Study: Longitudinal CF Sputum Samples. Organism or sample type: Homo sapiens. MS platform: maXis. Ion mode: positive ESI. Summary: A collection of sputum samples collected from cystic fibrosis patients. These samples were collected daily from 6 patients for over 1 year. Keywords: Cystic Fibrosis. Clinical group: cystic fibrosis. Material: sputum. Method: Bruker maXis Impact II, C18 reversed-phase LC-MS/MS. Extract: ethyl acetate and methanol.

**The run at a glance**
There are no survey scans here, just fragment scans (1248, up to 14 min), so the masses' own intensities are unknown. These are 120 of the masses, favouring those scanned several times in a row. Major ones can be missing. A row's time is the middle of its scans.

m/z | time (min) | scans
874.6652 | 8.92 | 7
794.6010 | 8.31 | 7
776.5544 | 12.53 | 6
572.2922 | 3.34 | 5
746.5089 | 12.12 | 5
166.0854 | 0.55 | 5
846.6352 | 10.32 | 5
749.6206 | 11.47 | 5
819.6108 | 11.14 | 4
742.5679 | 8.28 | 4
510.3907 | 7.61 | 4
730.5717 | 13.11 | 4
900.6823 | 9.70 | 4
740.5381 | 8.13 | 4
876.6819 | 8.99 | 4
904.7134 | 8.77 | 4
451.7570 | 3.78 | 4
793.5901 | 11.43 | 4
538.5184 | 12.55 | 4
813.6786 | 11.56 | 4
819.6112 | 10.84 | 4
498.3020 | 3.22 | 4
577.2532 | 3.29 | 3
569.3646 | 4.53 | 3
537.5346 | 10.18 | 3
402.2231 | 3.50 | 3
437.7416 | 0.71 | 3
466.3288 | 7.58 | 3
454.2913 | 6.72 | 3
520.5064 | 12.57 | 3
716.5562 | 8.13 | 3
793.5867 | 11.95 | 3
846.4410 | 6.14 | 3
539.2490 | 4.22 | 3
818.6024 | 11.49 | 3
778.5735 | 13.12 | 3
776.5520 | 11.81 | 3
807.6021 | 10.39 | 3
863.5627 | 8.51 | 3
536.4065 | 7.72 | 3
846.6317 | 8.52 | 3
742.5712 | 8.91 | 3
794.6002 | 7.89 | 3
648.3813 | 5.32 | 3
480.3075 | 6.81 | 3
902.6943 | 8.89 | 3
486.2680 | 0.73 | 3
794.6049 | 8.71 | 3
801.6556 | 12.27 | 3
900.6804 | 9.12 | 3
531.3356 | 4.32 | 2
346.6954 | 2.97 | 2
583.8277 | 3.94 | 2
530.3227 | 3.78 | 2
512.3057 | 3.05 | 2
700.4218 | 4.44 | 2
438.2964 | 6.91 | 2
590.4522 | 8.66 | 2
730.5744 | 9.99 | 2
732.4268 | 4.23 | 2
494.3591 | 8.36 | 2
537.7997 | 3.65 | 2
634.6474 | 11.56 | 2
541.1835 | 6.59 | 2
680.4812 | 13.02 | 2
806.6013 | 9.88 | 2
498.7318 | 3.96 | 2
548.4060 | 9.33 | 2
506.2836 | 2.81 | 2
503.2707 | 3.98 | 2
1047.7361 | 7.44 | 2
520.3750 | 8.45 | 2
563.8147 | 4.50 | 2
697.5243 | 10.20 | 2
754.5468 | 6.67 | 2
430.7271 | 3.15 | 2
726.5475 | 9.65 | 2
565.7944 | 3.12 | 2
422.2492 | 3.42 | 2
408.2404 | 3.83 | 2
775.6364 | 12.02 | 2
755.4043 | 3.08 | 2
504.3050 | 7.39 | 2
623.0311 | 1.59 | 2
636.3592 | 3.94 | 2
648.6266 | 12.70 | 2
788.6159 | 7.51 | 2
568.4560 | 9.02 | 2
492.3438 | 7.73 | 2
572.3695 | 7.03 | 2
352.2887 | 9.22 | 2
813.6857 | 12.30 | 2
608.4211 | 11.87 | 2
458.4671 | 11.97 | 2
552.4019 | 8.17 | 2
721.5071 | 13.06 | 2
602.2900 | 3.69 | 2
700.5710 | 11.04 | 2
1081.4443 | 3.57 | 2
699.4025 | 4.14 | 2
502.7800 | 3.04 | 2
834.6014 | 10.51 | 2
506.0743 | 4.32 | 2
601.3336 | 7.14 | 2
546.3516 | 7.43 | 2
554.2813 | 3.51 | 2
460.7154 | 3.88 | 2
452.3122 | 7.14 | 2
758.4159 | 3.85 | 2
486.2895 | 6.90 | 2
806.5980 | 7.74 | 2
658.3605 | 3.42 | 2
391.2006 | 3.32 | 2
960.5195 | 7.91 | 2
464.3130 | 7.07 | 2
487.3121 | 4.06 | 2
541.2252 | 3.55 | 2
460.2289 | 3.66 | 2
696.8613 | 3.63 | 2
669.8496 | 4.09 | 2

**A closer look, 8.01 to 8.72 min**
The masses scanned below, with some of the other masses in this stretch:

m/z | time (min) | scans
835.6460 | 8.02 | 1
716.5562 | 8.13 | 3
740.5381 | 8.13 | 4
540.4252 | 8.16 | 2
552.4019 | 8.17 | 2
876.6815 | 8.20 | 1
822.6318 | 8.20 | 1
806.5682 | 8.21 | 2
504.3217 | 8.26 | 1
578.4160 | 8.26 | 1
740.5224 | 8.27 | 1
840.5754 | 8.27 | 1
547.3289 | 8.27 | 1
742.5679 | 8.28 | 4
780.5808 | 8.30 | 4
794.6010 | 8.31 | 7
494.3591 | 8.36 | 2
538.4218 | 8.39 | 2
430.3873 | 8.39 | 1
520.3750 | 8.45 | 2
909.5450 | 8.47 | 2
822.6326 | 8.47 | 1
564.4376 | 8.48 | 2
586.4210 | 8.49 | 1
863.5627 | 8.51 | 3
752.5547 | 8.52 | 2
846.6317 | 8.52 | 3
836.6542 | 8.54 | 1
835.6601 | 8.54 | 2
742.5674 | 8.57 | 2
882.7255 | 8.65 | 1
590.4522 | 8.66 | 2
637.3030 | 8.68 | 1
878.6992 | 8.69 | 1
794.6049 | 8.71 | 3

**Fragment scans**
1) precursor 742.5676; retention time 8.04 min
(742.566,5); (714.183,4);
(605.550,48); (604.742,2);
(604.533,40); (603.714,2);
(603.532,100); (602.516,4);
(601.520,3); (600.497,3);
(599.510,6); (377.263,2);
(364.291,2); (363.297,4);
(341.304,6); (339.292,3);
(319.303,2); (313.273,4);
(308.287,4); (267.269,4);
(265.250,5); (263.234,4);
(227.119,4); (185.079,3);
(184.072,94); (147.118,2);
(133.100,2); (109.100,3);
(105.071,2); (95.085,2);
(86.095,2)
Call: Ion formula probably C42H81NO7P+. This scan alone may not settle the call.
Annotated peaks:
742.566 C42H81NO7P+ precursor
605.550 C39H73O4+
603.532 C39H71O4+
599.510 C36H72O4P+
341.304 C21H41O3+
313.273 C19H37O3+
265.250 C18H33O+

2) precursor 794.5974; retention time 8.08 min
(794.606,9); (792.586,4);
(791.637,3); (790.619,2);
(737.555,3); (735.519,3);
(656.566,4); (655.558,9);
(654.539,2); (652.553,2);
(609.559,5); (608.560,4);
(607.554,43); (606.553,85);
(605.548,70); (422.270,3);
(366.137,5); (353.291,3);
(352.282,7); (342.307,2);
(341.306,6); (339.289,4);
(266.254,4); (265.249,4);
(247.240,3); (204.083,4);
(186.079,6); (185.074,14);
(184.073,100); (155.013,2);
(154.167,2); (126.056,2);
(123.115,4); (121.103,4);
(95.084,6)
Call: Ion formula probably C46H85NO7P+. This scan alone may not settle the call.
Annotated peaks:
794.606 C46H85NO7P+ precursor
605.548 C39H73O4+
352.282 C21H38NO3+
95.084 C7H11+

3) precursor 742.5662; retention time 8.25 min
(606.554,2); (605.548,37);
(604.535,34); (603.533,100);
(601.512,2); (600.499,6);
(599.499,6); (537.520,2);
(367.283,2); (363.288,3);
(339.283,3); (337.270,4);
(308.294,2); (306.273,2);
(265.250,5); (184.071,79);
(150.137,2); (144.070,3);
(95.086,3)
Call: C42H81NO7P+; most likely C42H80NO7P as [M+H]+. No structure assigned. Class: Glycerophospholipids.
Annotated peaks:
605.548 C39H73O4+
603.533 C39H71O4+
599.499 C39H67O4+
337.270 C21H37O3+
265.250 C18H33O+

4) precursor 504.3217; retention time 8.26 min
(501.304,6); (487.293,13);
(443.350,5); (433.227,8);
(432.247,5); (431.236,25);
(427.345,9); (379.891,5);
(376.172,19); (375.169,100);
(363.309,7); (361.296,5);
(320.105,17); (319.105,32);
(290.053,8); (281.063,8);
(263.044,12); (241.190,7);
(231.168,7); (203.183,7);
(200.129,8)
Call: Ion formula probably C29H47NO4P+. Another ion of the same compound would help confirm this.
Annotated peaks:
487.293 C29H44O4P+ (loss of NH3)
375.169 C21H28O4P+
319.105 C17H20O4P+
263.044 C13H12O4P+

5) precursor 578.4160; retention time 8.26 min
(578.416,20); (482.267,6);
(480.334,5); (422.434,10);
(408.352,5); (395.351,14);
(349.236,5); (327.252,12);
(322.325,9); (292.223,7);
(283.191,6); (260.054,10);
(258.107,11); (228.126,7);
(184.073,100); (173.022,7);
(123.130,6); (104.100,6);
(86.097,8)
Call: C30H61NO7P+; most likely C30H60NO7P as [M+H]+. No structure assigned. Class: Glycerophospholipids.
Annotated peaks:
578.416 C30H61NO7P+ precursor
422.434 C28H56NO+
395.351 C25H47O3+
327.252 C19H35O4+
258.107 C8H21NO6P+
86.097 C5H12N+

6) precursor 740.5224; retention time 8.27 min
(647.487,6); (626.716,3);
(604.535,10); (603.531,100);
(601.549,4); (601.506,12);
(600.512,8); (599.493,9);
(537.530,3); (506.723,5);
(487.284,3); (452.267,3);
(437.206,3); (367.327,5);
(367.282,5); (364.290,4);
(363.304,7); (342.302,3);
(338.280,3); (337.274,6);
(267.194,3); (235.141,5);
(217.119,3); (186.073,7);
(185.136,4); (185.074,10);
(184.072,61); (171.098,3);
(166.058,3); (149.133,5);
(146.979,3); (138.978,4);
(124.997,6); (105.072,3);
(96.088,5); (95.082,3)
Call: C41H75NO8P+; most likely C41H74NO8P as [M+H]+. No structure assigned. Class: Glycerophospholipids.
Annotated peaks:
603.531 C39H71O4+
367.282 C22H39O4+
363.304 C27H39+
138.978 C2H4O5P+

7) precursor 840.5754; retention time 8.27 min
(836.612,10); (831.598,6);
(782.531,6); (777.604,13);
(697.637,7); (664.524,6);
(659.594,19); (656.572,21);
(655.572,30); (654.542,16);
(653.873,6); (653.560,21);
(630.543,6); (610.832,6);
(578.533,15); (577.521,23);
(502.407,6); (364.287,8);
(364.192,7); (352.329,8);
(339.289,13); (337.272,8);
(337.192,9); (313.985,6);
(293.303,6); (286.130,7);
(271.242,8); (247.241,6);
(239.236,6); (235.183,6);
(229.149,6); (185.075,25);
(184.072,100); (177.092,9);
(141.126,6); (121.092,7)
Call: Probably PS 40:4, C46H82NO10P, as [M+H]+.
Annotated peaks:
782.531 C43H77NO9P+ (loss of C3H6O)
659.594 C43H79O4+
656.572 C39H79NO4P+
655.572 C40H80O4P+
653.560 C40H78O4P+
630.543 C40H72NO4+
577.521 C40H67NO+•
502.407 C28H56NO6+
339.289 C21H39O3+
337.272 C21H37O3+
271.242 C20H31+
247.241 C18H31+
239.236 C16H31O+
141.126 C9H17O+

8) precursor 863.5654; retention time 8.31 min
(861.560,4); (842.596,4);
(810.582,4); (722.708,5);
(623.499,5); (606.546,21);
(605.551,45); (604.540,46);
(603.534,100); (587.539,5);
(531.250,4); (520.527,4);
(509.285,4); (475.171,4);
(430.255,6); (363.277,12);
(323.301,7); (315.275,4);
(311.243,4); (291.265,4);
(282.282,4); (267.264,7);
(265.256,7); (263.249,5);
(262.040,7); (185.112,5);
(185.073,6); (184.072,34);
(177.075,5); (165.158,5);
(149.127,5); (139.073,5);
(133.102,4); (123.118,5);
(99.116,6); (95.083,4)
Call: Fragments with one fitting formula: 149.127 C6H17N2O2+, 99.116 C7H15+. No confident formula. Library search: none.

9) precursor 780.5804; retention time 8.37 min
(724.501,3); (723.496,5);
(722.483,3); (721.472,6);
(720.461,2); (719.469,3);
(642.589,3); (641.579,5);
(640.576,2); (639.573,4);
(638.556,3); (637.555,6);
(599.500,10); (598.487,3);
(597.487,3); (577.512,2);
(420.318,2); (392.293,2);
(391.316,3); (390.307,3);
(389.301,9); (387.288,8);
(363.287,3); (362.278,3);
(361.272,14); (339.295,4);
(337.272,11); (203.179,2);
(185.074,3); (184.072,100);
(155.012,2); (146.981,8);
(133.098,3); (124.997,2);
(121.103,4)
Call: Ion formula probably C45H83NO7P+.
Annotated peaks:
641.579 C43H77O3+
637.555 C43H73O3+
599.500 C39H67O4+
389.301 C25H41O3+
387.288 C25H39O3+
361.272 C23H37O3+
337.272 C21H37O3+

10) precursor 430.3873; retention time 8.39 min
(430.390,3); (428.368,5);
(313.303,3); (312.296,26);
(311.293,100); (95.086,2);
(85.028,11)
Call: Ion formula probably C25H52NO4+.
Ranked candidates for C25H52NO4 [M]+:
bis(2-hydroxyethyl)-methyl-(2-octadecanoyloxyethyl)azanium, CCCCCCCCCCCCCCCCCC(=O)OCC[N+](C)(CCO)CCO: 0.45
not listed: 0.55
Annotated peaks:
430.390 C25H52NO4+ precursor
311.293 C20H39O2+
85.028 C4H5O2+

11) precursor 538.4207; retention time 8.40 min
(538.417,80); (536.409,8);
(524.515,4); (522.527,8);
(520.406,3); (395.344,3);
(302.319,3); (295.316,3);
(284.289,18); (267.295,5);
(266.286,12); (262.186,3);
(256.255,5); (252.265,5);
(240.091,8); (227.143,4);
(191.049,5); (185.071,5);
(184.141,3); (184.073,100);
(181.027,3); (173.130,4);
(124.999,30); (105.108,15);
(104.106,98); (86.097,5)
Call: Composition C28H61NO6P+; not identified further.

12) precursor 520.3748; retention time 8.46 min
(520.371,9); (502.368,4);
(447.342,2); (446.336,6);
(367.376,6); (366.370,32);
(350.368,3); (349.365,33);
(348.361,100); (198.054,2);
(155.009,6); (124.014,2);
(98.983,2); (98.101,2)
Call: Probably LPE O-22:2, C27H54NO6P, as [M+H]+.
Annotated peaks:
520.371 C27H55NO6P+ precursor
446.336 C24H49NO4P+ (loss of C3H6O2)
366.370 C24H48NO+
348.361 C24H46N+
155.009 C3H8O5P+

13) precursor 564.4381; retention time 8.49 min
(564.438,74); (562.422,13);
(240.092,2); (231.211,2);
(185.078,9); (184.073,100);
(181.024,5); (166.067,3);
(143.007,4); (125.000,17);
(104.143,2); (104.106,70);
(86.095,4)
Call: A weak lead: LPC O-22:1, C30H62NO6P, [M+H]+.
Annotated peaks:
564.438 C30H63NO6P+ precursor
181.024 C5H10O5P+
125.000 C2H6O4P+
104.106 C5H14NO+
86.095 C5H12N+

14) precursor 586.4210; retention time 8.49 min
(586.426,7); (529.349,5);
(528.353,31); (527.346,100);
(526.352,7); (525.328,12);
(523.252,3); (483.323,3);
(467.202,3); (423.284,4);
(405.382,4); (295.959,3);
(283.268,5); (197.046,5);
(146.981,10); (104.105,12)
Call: Appears at about the same time as scan 13, and the two masses fit one molecule, C30H62NO6P, as [M+H]+ there and [M+Na]+ here. Probably LPC O-22:1, C30H62NO6P, as [M+Na]+.
Annotated peaks:
527.346 C27H53NaO6P+ (loss of C3H9N)
146.981 C2H5NaO4P+

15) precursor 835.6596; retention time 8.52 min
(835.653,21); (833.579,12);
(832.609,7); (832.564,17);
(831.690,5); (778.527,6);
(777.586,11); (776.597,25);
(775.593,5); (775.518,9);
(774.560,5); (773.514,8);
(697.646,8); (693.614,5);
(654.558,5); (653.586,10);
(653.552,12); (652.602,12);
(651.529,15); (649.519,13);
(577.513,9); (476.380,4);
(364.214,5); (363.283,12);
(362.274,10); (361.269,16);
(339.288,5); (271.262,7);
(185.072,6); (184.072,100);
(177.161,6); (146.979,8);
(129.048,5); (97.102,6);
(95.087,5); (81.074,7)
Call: Composition C47H93N2NaO6P+; not identified further. Class: Sphingolipids. This scan alone may not settle the call.
Annotated peaks:
835.653 C47H93N2NaO6P+ precursor
777.586 C43H83N2NaO6P+ (loss of C4H10)
775.593 C45H85NaO6P+ (loss of C2H8N2)
271.262 C17H35O2+

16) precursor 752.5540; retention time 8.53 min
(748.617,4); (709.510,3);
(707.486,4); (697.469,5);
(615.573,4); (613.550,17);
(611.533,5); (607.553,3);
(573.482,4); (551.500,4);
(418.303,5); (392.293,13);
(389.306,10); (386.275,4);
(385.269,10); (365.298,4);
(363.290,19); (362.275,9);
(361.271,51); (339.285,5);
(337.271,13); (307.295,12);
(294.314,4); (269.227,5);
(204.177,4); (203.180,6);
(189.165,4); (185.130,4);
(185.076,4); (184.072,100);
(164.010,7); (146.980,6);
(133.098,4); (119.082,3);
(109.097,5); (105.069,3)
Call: Composition C43H79NO7P+; not identified further. Class: Glycerophospholipids.
Annotated peaks:
613.550 C41H73O3+
611.533 C41H71O3+
573.482 C37H65O4+
418.303 C22H45NO4P+
361.271 C23H37O3+
339.285 C21H39O3+
337.271 C21H37O3+
307.295 C21H39O+
185.130 C14H17+
164.010 C4H7NO4P+

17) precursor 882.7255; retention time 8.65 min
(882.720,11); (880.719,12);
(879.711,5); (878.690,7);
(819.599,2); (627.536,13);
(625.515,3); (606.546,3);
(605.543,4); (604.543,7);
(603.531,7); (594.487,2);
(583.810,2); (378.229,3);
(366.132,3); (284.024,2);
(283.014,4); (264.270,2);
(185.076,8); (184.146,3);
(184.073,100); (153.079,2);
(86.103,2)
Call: ether phosphatidylcholine; PC O-44:3; C52H100NO7P; [M+H]+.
Annotated peaks:
882.720 C52H101NO7P+ precursor
605.543 C39H73O4+
603.531 C39H71O4+

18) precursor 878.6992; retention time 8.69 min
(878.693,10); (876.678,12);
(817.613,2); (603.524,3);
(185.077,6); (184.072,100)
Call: [M+H]+ of PC O-44:5, C52H96NO7P (rule-based lipid annotation).

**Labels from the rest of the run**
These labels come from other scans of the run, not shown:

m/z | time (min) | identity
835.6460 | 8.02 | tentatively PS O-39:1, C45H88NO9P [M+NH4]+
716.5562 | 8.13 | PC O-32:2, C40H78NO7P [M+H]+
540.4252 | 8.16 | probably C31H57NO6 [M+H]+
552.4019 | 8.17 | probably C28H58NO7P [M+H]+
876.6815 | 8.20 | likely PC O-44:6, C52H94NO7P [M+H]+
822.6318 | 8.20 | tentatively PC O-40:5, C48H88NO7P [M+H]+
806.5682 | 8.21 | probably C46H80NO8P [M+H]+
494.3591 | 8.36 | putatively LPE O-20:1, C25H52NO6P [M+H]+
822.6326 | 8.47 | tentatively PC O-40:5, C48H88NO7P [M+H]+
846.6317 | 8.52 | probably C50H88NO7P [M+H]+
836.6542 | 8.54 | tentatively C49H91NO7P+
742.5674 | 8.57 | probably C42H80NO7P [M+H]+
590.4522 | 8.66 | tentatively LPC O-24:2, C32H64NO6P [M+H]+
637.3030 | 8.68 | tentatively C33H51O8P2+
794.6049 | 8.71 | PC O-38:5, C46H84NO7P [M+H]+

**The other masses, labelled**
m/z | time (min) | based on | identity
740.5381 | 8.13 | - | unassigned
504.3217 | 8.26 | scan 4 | tentatively C29H47NO4P+
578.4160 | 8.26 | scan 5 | probably C30H60NO7P [M+H]+
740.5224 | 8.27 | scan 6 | probably C41H74NO8P [M+H]+
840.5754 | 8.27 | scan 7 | likely PS 40:4, C46H82NO10P [M+H]+
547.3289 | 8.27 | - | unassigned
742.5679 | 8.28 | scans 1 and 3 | probably C42H80NO7P [M+H]+
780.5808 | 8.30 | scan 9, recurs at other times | tentatively C45H83NO7P+ (perhaps background, or a peak's tail)
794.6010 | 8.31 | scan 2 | tentatively C46H85NO7P+
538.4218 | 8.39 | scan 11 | probably C28H61NO6P+
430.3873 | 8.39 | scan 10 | tentatively C25H52NO4+
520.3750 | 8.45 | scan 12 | likely LPE O-22:2, C27H54NO6P [M+H]+
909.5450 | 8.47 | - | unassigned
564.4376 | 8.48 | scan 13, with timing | probably [M+H]+ of the molecule that gives 586.4210 (likely LPC O-22:1)
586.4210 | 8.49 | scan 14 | likely LPC O-22:1, C30H62NO6P [M+Na]+
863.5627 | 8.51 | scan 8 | unassigned
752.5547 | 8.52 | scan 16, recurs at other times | C43H79NO7P+ (perhaps background, or a peak's tail)
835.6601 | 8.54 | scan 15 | probably C47H93N2NaO6P+
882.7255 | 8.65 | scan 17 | PC O-44:3, C52H100NO7P [M+H]+
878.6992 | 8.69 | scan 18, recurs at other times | PC O-44:5, C52H96NO7P [M+H]+ (perhaps background, or a peak's tail)

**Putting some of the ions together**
- At 8.49 min, 2 masses probably come from one molecule, likely LPC O-22:1 (C30H62NO6P): 586.4210 [M+Na]+ and 564.4376 [M+H]+.